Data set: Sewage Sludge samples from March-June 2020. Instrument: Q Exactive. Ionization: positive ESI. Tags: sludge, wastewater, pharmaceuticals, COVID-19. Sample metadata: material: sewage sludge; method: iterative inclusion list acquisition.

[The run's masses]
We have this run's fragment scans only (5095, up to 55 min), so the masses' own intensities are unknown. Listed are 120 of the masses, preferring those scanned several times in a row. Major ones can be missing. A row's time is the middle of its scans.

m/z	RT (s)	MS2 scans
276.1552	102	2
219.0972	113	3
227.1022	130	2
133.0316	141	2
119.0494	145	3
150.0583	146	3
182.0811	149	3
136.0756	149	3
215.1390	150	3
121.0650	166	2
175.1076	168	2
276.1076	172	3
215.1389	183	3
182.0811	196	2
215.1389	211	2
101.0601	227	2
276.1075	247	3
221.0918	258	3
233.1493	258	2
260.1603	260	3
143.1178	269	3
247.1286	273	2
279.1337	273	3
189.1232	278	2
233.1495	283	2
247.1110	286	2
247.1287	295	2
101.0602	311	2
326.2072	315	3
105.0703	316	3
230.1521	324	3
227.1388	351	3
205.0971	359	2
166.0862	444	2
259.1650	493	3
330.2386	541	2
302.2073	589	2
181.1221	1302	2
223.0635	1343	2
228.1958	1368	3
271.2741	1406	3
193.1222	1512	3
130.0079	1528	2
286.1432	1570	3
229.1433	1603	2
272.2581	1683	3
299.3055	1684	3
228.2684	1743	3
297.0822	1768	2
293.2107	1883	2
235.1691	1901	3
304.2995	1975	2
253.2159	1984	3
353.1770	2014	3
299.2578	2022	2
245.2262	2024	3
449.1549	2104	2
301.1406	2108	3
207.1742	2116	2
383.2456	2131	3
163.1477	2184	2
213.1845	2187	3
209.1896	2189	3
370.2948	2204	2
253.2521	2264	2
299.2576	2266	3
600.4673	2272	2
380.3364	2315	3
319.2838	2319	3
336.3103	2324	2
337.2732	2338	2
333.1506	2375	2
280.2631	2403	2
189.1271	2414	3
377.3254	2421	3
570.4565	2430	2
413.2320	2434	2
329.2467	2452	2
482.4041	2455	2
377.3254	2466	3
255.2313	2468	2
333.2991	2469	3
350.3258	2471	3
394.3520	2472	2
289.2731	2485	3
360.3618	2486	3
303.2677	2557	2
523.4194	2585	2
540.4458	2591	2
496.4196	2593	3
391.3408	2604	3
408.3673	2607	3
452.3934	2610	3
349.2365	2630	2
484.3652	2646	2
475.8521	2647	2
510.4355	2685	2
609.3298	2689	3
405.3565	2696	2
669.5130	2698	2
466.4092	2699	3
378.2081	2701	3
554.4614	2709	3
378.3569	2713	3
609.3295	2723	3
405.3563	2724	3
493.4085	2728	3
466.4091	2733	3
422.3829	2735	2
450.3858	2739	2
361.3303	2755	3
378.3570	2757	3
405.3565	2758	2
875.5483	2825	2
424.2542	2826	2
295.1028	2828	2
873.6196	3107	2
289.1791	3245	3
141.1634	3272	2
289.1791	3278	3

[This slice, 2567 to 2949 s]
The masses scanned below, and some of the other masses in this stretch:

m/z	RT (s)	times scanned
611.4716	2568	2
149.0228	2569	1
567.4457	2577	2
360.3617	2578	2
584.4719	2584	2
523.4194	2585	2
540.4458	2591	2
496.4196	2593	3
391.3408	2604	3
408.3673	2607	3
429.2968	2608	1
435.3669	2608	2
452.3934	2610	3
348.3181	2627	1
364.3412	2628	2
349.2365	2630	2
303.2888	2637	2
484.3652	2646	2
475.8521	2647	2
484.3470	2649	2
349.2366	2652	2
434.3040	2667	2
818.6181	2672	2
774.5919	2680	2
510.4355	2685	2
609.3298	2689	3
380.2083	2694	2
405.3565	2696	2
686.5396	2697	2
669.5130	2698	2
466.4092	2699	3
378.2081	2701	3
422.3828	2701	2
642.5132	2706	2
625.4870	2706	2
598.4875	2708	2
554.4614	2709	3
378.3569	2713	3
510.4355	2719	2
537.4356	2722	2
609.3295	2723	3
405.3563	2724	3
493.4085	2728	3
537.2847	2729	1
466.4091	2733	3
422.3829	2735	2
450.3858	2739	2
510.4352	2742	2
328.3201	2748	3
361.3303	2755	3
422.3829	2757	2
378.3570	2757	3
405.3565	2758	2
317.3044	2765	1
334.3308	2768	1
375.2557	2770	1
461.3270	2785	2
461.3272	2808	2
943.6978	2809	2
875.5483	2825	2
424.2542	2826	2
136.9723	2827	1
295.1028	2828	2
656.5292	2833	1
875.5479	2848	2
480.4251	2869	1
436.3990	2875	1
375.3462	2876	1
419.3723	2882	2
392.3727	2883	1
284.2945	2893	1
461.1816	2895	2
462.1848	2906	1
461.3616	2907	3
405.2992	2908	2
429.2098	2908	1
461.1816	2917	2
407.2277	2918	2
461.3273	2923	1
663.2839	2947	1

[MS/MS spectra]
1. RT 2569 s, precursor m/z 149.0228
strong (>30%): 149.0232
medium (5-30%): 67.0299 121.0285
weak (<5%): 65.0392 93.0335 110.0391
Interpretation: The ion is C8H5O3+. Possibly formed in the source. (p = 1.00).
Fragment ions:
  149.0232: C8H5O3+ precursor
  121.0285: C7H5O2+ (loss of CO)
  93.0335: C6H5O+ (loss of C2O2)
  65.0392: C5H5+ (loss of C3O3)

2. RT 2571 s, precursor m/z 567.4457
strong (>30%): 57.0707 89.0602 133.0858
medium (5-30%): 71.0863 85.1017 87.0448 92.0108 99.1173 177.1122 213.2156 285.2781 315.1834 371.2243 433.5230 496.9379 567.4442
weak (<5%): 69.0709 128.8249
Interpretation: C30H63O9+; most likely C30H62O9 as [M+H]+. No structure assigned. (p = 0.96). Class: Organooxygen compounds.
Fragment ions:
  567.4442: C30H63O9+ precursor
  177.1122: C8H17O4+
  133.0858: C6H13O3+
  99.1173: C7H15+
  89.0602: C4H9O2+
  87.0448: C4H7O2+
  85.1017: C6H13+
  71.0863: C5H11+
  69.0709: C5H9+
  57.0707: C4H9+
Possible structures for C30H62O9 [M+H]+ (probability):
  CCCCCCCCCCCCCCOCCOCCOCCOCCOCCOCCOCCOCCO: 51%
  other: 49%

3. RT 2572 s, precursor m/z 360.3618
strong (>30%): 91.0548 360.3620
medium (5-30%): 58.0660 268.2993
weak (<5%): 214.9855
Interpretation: [M]+ of C25H46N: Cetalkonium, CCCCCCCCCCCCCCCC[N+](C)(C)Cc1ccccc1, or an isomer much like it. (p = 0.97). Class: Benzene and substituted derivatives.
Fragment ions:
  360.3620: C25H46N+ precursor
  91.0548: C7H7+
  58.0660: C3H8N+

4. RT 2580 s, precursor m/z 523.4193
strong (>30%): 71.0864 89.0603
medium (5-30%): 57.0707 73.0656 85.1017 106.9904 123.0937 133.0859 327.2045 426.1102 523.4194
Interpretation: C28H59O8+; most likely C28H58O8 as [M+H]+. No structure assigned. (p = 0.96).
Fragment ions:
  523.4194: C28H59O8+ precursor
  85.1017: C6H13+
  73.0656: C4H9O+
  71.0864: C5H11+
  57.0707: C4H9+
Possible structures for C28H58O8 [M+H]+ (probability):
  CCCCCCCCCCCCCCOCCOCCOCCOCCOCCOCCOCCO: 48%
  CCCCCCCCCCCC(C)COCCOCCOCCOCCOCCOCCOCCO (in silico): 3%
  other: 49%

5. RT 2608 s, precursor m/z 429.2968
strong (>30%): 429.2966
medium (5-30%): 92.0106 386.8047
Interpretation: [M+K]+ of C22H46O5; a weak lead is 2-[2-[2-(2-tetradecoxyethoxy)ethoxy]ethoxy]ethanol, CCCCCCCCCCCCCCOCCOCCOCCOCCO or something close to it. Another ion of the same compound would help confirm this. (p = 0.60)

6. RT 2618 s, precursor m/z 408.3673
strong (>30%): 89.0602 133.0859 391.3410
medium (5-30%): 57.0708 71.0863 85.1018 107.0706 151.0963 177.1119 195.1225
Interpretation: Comes out with scan 5, and the two masses fit one molecule, C22H46O5, as [M+K]+ there and [M+NH4]+ here. [M+NH4]+ of C22H46O5; a weak lead is 2-[2-[2-(2-tetradecoxyethoxy)ethoxy]ethoxy]ethanol, CCCCCCCCCCCCCCOCCOCCOCCOCCO or something close to it. (p = 0.69). Class: Organooxygen compounds.
Fragment ions:
  195.1225: C8H19O5+
  151.0963: C6H15O4+
  107.0706: C4H11O3+
  85.1018: C6H13+
  71.0863: C5H11+
  57.0708: C4H9+

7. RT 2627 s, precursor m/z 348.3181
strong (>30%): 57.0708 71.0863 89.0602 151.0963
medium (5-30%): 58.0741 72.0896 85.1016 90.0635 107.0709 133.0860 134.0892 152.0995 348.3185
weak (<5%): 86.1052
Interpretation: [M+H]+ of C20H42O4; a weak lead is 2-[2-(2-tetradecoxyethoxy)ethoxy]ethanol, CCCCCCCCCCCCCCOCCOCCOCCO or something close to it. The selected precursor is its M+1 isotope peak. (p = 0.54)

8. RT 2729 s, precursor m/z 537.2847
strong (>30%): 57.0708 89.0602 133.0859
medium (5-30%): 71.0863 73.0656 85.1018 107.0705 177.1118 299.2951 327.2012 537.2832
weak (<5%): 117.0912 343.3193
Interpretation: Low-mass fragments fit 133.0859 C6H13O3+, 107.0705 C4H11O3+, 89.0602 C4H9O2+, 85.1018 C6H13+. Possible markers: 133.0859 (polyethylene glycol unit), 89.0602 (polyethylene glycol unit).

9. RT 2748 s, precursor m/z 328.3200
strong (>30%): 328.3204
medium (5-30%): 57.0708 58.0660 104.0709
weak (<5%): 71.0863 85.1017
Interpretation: Likely carboxymethyl-hexadecyl-dimethylazanium, CCCCCCCCCCCCCCCC[N+](C)(C)CC(=O)[O-] or a close isomer (C20H41NO2, [M+H]+). (p = 0.81).
Fragment ions:
  328.3204: C20H42NO2+ precursor
  104.0709: C4H10NO2+
  85.1017: C6H13+
  71.0863: C5H11+
  58.0660: C3H8N+
  57.0708: C4H9+

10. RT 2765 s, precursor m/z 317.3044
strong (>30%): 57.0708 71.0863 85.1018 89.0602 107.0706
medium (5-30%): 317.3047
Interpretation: C19H41O3+; most likely C19H40O3 as [M+H]+. No structure assigned. (p = 0.96).
Fragment ions:
  317.3047: C19H41O3+ precursor
  107.0706: C4H11O3+
  85.1018: C6H13+
  71.0863: C5H11+
  57.0708: C4H9+
Possible structures for C19H40O3 [M+H]+ (probability):
  2-(2-pentadecoxyethoxy)ethanol, CCCCCCCCCCCCCCCOCCOCCO: 25%
  CC(C)CCCCCCCCCCCCOCCOCCO (in silico): 4%
  2-[2-(3,7,11-trimethyldodecoxy)ethoxy]ethanol, CC(C)CCCC(C)CCCC(C)CCOCCOCCO: 3%
  other: 68%

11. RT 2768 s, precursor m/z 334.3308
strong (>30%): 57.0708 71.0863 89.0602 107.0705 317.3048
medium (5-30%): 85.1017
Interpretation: Elutes with scan 10, and the two masses fit one molecule, C19H40O3, as [M+H]+ there and [M+NH4]+ here. That would make the ion C19H44NO3+.
Fragment ions:
  107.0705: C4H11O3+
  85.1017: C6H13+
  71.0863: C5H11+
  57.0708: C4H9+
Possible structures for C19H40O3 [M+NH4]+ (probability):
  2-(2-pentadecoxyethoxy)ethanol, CCCCCCCCCCCCCCCOCCOCCO: 38%
  CC(C)CCCCCCCCCCCCOCCOCCO (in silico): 6%
  2-[2-(3,7,11-trimethyldodecoxy)ethoxy]ethanol, CC(C)CCCC(C)CCCC(C)CCOCCOCCO: 4%
  other: 52%

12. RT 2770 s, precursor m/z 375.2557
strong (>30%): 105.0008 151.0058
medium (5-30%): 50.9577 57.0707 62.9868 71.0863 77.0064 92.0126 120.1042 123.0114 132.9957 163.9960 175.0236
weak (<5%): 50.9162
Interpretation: C20H39O4S+; most likely C20H38O4S as [M+H]+. No structure assigned. (p = 0.97).
Fragment ions:
  151.0058: C4H7O4S+
  132.9957: C4H5O3S+
  123.0114: C3H7O3S+
  105.0008: C3H5O2S+
  77.0064: C2H5OS+
  71.0863: C5H11+
  57.0707: C4H9+

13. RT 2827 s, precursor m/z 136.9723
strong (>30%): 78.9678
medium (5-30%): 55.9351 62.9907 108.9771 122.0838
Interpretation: The ion is C3H5O2S2+. Possibly formed in the source. (p = 0.97).
Fragment ions:
  108.9771: C2H5OS2+ (loss of CO)
  78.9678: CH3S2+ (loss of C2H2O2)
  62.9907: CH3OS+ (loss of C2H2OS)

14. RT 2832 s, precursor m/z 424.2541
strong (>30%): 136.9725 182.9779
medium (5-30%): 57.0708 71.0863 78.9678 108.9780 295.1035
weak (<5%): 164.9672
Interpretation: C20H42NO4S2+; most likely C20H38O4S2 as [M+NH4]+. No structure assigned. (p = 0.93).
Fragment ions:
  295.1035: C12H23O4S2+ (loss of C8H19N)
  182.9779: C4H7O4S2+
  164.9672: C4H5O3S2+
  136.9725: C3H5O2S2+
  108.9780: C2H5OS2+
  78.9678: CH3S2+
  71.0863: C5H11+
  57.0708: C4H9+
Possible structures for C20H38O4S2 [M+NH4]+ (probability):
  CCCCC(CC)COC(=O)CSSCC(=O)OCC(CC)CCCC: 21%
  CC(C)CCCCCOC(=O)CSSCC(=O)OCCCCCC(C)C: 7%
  octyl 2-[(2-octoxy-2-oxoethyl)disulfanyl]acetate, CCCCCCCCOC(=O)CSSCC(=O)OCCCCCCCC: 4%
  CCCCCC(CC)OC(=O)CSSCC(=O)OC(CC)CCCCC: 4%
  other: 64%

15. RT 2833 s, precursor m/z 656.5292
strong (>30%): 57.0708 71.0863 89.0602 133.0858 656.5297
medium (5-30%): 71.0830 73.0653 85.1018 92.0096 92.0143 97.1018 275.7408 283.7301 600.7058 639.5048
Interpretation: C34H74NO10+; most likely C34H70O10 as [M+NH4]+. No structure assigned. (p = 0.93).
Fragment ions:
  656.5297: C34H74NO10+ precursor
  639.5048: C34H71O10+ (loss of NH3)
  97.1018: C7H13+
  85.1018: C6H13+
  73.0653: C4H9O+
  71.0863: C5H11+
  57.0708: C4H9+
Possible structures for C34H70O10 [M+NH4]+ (probability):
  CCCCCCCCCCCCCCCCOCCOCCOCCOCCOCCOCCOCCOCCOCCO: 51%
  other: 49%

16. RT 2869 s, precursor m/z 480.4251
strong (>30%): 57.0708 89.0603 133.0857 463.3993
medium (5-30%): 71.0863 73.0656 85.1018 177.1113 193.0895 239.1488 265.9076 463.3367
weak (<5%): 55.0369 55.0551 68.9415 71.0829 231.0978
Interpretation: C26H58NO6+; most likely C26H54O6 as [M+NH4]+. No structure assigned. (p = 0.94). Class: Organooxygen compounds.
Fragment ions:
  463.3993: C26H55O6+ (loss of NH3)
  239.1488: C10H23O6+
  85.1018: C6H13+
  73.0656: C4H9O+
  71.0863: C5H11+
  57.0708: C4H9+
  55.0551: C4H7+

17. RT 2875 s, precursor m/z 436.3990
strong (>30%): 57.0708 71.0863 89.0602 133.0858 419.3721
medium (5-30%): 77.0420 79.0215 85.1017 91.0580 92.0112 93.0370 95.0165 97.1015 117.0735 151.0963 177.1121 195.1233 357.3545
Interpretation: C24H54NO5+; most likely C24H50O5 as [M+NH4]+. No structure assigned. (p = 0.94).
Fragment ions:
  195.1233: C8H19O5+
  151.0963: C6H15O4+
  97.1015: C7H13+
  85.1017: C6H13+
  71.0863: C5H11+
  57.0708: C4H9+
Possible structures for C24H50O5 [M+NH4]+ (probability):
  2-[2-[2-(2-hexadecoxyethoxy)ethoxy]ethoxy]ethanol, CCCCCCCCCCCCCCCCOCCOCCOCCOCCO: 49%
  other: 51%

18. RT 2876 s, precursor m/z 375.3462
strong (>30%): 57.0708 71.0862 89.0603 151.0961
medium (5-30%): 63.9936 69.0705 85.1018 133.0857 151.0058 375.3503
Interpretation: [M+H]+ of C22H46O4; a weak lead is 1-[2-[2-(2-butoxyethoxy)ethoxy]ethoxy]dodecane, CCCCCCCCCCCCOCCOCCOCCOCCCC or something close to it. (p = 0.61). Class: Organooxygen compounds.
Fragment ions:
  375.3503: C22H47O4+ precursor
  151.0961: C6H15O4+
  85.1018: C6H13+
  71.0862: C5H11+
  69.0705: C5H9+
  57.0708: C4H9+

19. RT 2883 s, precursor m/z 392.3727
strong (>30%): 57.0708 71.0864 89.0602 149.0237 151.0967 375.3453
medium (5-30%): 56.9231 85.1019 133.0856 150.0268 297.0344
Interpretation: C22H50NO4+; most likely C22H46O4 as [M+NH4]+. No structure assigned. (p = 0.93).
Fragment ions:
  151.0967: C6H15O4+
  85.1019: C6H13+
  71.0864: C5H11+
  57.0708: C4H9+
Possible structures for C22H46O4 [M+NH4]+ (probability):
  2-[2-(2-hexadecoxyethoxy)ethoxy]ethanol, CCCCCCCCCCCCCCCCOCCOCCOCCO: 52%
  2-[2-[2-(2-hexyldecoxy)ethoxy]ethoxy]ethanol, CCCCCCCCC(CCCCCC)COCCOCCOCCO: 4%
  CC(C)CCCCCCCCCCCCCOCCOCCOCCO (in silico): 3%
  other: 41%

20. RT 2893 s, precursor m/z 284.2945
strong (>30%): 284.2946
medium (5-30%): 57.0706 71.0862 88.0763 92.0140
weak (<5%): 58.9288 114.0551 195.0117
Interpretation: C18H38NO+; most likely C18H37NO as [M+H]+. No structure assigned. (p = 0.94).
Fragment ions:
  284.2946: C18H38NO+ precursor
  88.0763: C4H10NO+ (loss of C14H28)
  71.0862: C5H11+
  57.0706: C4H9+
Possible structures for C18H37NO [M+H]+ (probability):
  4-tetradecylmorpholine, CCCCCCCCCCCCCCN1CCOCC1: 38%
  other: 62%

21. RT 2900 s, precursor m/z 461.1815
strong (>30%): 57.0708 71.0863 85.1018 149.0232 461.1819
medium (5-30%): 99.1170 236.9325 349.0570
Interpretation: Low-mass fragments fit 99.1170 C7H15+, 85.1018 C6H13+, 71.0863 C5H11+.

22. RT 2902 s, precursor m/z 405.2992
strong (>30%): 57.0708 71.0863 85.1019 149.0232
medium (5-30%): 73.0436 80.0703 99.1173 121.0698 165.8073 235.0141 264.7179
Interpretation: C25H41O4+; most likely C25H40O4 as [M+H]+. No structure assigned. (p = 0.97).
Fragment ions:
  149.0232: C8H5O3+
  99.1173: C7H15+
  85.1019: C6H13+
  71.0863: C5H11+
  57.0708: C4H9+
Possible structures for C25H40O4 [M+H]+ (probability):
  1-O-heptyl 2-O-(8-methylnonyl) benzene-1,2-dicarboxylate, CCCCCCCOC(=O)c1ccccc1C(=O)OCCCCCCCC(C)C: 20%
  CC(C)CCCCCCCOC(=O)c1ccccc1C(=O)OCCCCC(C)C (in silico): 10%
  CC(C)CCCCCCOC(=O)c1ccccc1C(=O)OCCCCCC(C)C: 5%
  CCCCCCCCCCOC(=O)c1ccccc1C(=O)OC(C(C)C)C(C)C: 4%
  other: 61%

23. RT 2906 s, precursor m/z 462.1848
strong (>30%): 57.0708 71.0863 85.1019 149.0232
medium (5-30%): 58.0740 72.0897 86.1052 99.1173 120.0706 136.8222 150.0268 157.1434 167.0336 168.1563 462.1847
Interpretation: Low-mass fragments fit 99.1173 C7H15+, 85.1019 C6H13+.

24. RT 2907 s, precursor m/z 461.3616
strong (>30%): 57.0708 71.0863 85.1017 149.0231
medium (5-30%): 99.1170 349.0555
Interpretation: [M+H]+ of C29H48O4; a weak lead is CC(C)CCCCCCCCOC(=O)c1ccccc1C(=O)OCCCCCCCC(C)C or something close to it. (p = 0.51).
Fragment ions:
  149.0231: C8H5O3+
  99.1170: C7H15+
  85.1017: C6H13+
  71.0863: C5H11+
  57.0708: C4H9+
Possible structures for C29H48O4 [M+H]+ (probability):
  CC(C)CCCCCCCCOC(=O)c1ccccc1C(=O)OCCCCCCCC(C)C: 16%
  1-O-decyl 2-O-undecyl benzene-1,2-dicarboxylate, CCCCCCCCCCCOC(=O)c1ccccc1C(=O)OCCCCCCCCCC: 8%
  CC(C)CCCCCCCCCCOC(=O)c1ccccc1C(=O)OCCCCCC(C)C: 5%
  1-O-decyl 2-O-(9-methyldecyl) benzene-1,2-dicarboxylate, CCCCCCCCCCOC(=O)c1ccccc1C(=O)OCCCCCCCCC(C)C: 4%
  2-O-(8-methylnonyl) 1-O-undecyl benzene-1,2-dicarboxylate, CCCCCCCCCCCOC(=O)c1ccccc1C(=O)OCCCCCCCC(C)C: 3%
  other: 64%

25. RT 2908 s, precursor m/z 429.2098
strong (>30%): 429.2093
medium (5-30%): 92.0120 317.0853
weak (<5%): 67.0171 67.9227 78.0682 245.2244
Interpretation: C20H38NaO4S2+; most likely C20H38O4S2 as [M+Na]+. No structure assigned. Another ion of the same compound would help confirm this. (p = 0.83).
Fragment ions:
  429.2093: C20H38NaO4S2+ precursor
  317.0853: C12H22NaO4S2+ (loss of C8H16)
  67.0171: C4H3O+

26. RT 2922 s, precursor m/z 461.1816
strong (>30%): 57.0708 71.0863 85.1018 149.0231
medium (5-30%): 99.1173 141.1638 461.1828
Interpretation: Low-mass fragments fit 141.1638 C10H21+, 99.1173 C7H15+, 85.1018 C6H13+, 71.0863 C5H11+.

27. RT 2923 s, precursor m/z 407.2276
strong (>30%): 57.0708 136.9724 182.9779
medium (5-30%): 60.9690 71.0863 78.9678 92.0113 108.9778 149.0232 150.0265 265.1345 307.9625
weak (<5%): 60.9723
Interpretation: C20H39O4S2+; most likely C20H38O4S2 as [M+H]+. No structure assigned. (p = 0.88).
Fragment ions:
  182.9779: C4H7O4S2+
  136.9724: C3H5O2S2+
  108.9778: C2H5OS2+
  78.9678: CH3S2+
  71.0863: C5H11+
  57.0708: C4H9+
Possible structures for C20H38O4S2 [M+H]+ (probability):
  CCCCC(CC)COC(=O)CSSCC(=O)OCC(CC)CCCC: 40%
  CC(C)CCCCCOC(=O)CSSCC(=O)OCCCCCC(C)C: 6%
  octyl 2-[(2-octoxy-2-oxoethyl)disulfanyl]acetate, CCCCCCCCOC(=O)CSSCC(=O)OCCCCCCCC: 4%
  other: 50%

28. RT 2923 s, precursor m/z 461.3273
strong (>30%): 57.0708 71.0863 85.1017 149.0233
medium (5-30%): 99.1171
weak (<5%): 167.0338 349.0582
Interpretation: Low-mass fragments fit 149.0233 C8H5O3+, 99.1171 C7H15+, 85.1017 C6H13+, 71.0863 C5H11+. Possible markers: 149.0233 (phthalate).

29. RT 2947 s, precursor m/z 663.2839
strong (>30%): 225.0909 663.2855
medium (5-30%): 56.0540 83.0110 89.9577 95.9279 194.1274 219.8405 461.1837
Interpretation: Unknown.

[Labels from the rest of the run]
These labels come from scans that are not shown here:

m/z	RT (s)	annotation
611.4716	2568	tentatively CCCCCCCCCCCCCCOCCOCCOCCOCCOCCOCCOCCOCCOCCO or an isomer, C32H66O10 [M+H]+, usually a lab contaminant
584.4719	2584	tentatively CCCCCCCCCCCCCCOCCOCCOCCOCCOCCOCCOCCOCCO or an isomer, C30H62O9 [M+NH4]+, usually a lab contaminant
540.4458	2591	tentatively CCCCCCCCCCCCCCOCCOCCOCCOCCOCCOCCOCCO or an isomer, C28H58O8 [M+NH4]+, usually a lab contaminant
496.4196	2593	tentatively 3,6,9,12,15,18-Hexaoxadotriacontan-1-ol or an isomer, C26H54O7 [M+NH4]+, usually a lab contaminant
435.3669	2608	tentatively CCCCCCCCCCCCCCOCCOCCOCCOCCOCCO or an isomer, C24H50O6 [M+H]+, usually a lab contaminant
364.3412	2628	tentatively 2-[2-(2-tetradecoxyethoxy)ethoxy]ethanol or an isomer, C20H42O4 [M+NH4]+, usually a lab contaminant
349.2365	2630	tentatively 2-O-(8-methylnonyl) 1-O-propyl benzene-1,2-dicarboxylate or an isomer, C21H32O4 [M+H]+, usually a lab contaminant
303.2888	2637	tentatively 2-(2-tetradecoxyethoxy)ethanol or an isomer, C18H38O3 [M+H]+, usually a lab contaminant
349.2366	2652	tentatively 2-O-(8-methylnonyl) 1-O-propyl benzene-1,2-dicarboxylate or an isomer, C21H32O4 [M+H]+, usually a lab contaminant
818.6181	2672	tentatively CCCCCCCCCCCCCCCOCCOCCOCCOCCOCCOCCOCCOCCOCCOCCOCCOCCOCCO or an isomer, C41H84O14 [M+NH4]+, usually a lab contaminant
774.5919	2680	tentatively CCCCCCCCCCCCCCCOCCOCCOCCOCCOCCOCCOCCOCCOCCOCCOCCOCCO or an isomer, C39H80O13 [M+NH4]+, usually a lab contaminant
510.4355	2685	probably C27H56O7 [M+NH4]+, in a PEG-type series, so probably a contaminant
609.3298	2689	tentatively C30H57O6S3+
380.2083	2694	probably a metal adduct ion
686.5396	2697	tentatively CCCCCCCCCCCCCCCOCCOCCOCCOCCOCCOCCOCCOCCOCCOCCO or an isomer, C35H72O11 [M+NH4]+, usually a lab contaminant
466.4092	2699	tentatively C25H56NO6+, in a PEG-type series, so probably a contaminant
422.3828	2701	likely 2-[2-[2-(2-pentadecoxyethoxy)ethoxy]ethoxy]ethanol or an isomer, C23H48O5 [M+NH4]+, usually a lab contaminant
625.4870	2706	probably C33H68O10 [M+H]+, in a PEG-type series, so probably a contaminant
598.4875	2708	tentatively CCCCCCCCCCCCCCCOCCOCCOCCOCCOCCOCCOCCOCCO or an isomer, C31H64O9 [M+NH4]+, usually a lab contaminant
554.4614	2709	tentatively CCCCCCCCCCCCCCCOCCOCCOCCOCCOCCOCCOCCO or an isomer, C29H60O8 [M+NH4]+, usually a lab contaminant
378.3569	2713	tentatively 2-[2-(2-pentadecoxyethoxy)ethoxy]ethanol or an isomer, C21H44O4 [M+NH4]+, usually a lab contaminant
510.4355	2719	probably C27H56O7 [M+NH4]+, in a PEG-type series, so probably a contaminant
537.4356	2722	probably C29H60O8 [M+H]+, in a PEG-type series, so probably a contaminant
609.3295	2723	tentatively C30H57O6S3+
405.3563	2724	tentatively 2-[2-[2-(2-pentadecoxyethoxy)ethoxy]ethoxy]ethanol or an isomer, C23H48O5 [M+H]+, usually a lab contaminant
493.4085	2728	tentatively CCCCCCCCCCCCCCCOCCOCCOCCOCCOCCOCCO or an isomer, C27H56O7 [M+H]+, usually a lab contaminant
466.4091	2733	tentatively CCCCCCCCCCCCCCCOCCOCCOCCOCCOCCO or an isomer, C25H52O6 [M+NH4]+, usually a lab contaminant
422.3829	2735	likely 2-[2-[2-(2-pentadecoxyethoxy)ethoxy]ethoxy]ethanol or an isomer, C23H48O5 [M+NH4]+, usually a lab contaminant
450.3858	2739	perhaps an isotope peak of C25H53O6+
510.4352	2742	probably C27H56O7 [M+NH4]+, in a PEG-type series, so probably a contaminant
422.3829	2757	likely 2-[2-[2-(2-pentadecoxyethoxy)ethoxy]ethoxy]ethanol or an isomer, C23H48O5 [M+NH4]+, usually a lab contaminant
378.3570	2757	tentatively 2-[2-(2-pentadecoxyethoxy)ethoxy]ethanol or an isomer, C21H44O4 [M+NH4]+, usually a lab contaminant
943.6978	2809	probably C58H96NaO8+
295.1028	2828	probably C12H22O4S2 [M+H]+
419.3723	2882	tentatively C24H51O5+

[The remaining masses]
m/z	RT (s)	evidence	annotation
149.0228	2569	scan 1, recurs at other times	C8H5O3+ (perhaps background, or a peak's tail)
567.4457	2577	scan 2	probably C30H62O9 [M+H]+, in a PEG-type series, so probably a contaminant
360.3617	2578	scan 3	Cetalkonium or an isomer, C25H46N [M]+, usually a lab contaminant
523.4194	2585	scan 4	probably C28H58O8 [M+H]+, in a PEG-type series, so probably a contaminant
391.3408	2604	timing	probably [M+H]+ of the molecule that gives 408.3673 (C22H46O5), usually a lab contaminant
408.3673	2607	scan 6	tentatively 2-[2-[2-(2-tetradecoxyethoxy)ethoxy]ethoxy]ethanol or an isomer, C22H46O5 [M+NH4]+, usually a lab contaminant
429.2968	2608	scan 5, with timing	probably [M+K]+ of the molecule that gives 408.3673 (C22H46O5), usually a lab contaminant
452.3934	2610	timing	probably [M+NH4]+ of the molecule that gives 435.3669 (tentatively CCCCCCCCCCCCCCOCCOCCOCCOCCOCCO or an isomer), usually a lab contaminant
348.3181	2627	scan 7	perhaps an isotope peak of C20H43O4+
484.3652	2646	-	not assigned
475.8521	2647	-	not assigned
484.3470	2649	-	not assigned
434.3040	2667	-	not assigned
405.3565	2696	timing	probably [M+H]+ of the molecule that gives 422.3828 (C23H48O5), usually a lab contaminant
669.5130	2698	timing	probably [M+H]+ of the molecule that gives 686.5396 (C35H72O11), usually a lab contaminant
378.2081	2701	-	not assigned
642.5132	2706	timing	probably [M+NH4]+ of the molecule that gives 625.4870 (C33H68O10), in a PEG-type series, so probably a contaminant
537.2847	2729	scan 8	not assigned
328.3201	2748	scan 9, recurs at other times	likely carboxymethyl-hexadecyl-dimethylazanium or an isomer, C20H41NO2 [M+H]+, usually a lab contaminant (perhaps background, or a peak's tail)
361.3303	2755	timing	probably [M+H]+ of the molecule that gives 378.3570 (tentatively 2-[2-(2-pentadecoxyethoxy)ethoxy]ethanol or an isomer), usually a lab contaminant
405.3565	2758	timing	probably [M+H]+ of the molecule that gives 422.3829 (C23H48O5), usually a lab contaminant
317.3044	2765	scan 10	probably C19H40O3 [M+H]+
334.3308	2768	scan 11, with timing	probably [M+NH4]+ of the molecule that gives 317.3044 (C19H40O3)
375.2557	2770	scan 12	probably C20H38O4S [M+H]+
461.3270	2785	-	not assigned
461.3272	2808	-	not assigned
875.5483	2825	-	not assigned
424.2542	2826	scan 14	probably C20H38O4S2 [M+NH4]+
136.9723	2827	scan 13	probably C3H5O2S2+
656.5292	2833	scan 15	probably C34H70O10 [M+NH4]+
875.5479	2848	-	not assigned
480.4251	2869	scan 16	probably C26H54O6 [M+NH4]+
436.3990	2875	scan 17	probably C24H50O5 [M+NH4]+
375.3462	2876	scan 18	tentatively 1-[2-[2-(2-butoxyethoxy)ethoxy]ethoxy]dodecane or an isomer, C22H46O4 [M+H]+, usually a lab contaminant
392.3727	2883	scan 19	probably C22H46O4 [M+NH4]+
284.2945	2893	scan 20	probably C18H37NO [M+H]+
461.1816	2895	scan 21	not assigned
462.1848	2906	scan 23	not assigned
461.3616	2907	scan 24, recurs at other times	tentatively CC(C)CCCCCCCCOC(=O)c1ccccc1C(=O)OCCCCCCCC(C)C or an isomer, C29H48O4 [M+H]+, usually a lab contaminant (perhaps background, or a peak's tail)
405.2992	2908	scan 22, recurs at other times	probably C25H40O4 [M+H]+ (perhaps background, or a peak's tail)
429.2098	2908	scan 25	probably C20H38O4S2 [M+Na]+
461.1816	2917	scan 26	not assigned
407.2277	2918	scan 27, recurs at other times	probably C20H38O4S2 [M+H]+ (perhaps background, or a peak's tail)
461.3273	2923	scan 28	not assigned
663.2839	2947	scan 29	not assigned

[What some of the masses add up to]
- At 2607 s, 3 masses probably come from one molecule, tentatively 2-[2-[2-(2-tetradecoxyethoxy)ethoxy]ethoxy]ethanol or an isomer (C22H46O5), usually a lab contaminant: 408.3673 [M+NH4]+, 391.3408 [M+H]+ and 429.2968 [M+K]+.
- At 2608 s, 2 masses probably come from one molecule, tentatively CCCCCCCCCCCCCCOCCOCCOCCOCCOCCO or an isomer (C24H50O6), usually a lab contaminant: 435.3669 [M+H]+ and 452.3934 [M+NH4]+.
- At 2697 s, 2 masses probably come from one molecule, tentatively CCCCCCCCCCCCCCCOCCOCCOCCOCCOCCOCCOCCOCCOCCOCCO or an isomer (C35H72O11), usually a lab contaminant: 686.5396 [M+NH4]+ and 669.5130 [M+H]+.
- At 2701 s, 2 masses probably come from one molecule, likely 2-[2-[2-(2-pentadecoxyethoxy)ethoxy]ethoxy]ethanol or an isomer (C23H48O5), usually a lab contaminant: 422.3828 [M+NH4]+ and 405.3565 [M+H]+.
- At 2706 s, 2 masses probably come from one molecule, C33H68O10, in a PEG-type series, so probably a contaminant: 625.4870 [M+H]+ and 642.5132 [M+NH4]+.
- At 2757 s, 2 masses probably come from one molecule, likely 2-[2-[2-(2-pentadecoxyethoxy)ethoxy]ethoxy]ethanol or an isomer (C23H48O5), usually a lab contaminant: 422.3829 [M+NH4]+ and 405.3565 [M+H]+.
- At 2757 s, 2 masses probably come from one molecule, tentatively 2-[2-(2-pentadecoxyethoxy)ethoxy]ethanol or an isomer (C21H44O4), usually a lab contaminant: 378.3570 [M+NH4]+ and 361.3303 [M+H]+.
- At 2765 s, 2 masses probably come from one molecule, C19H40O3: 317.3044 [M+H]+ and 334.3308 [M+NH4]+.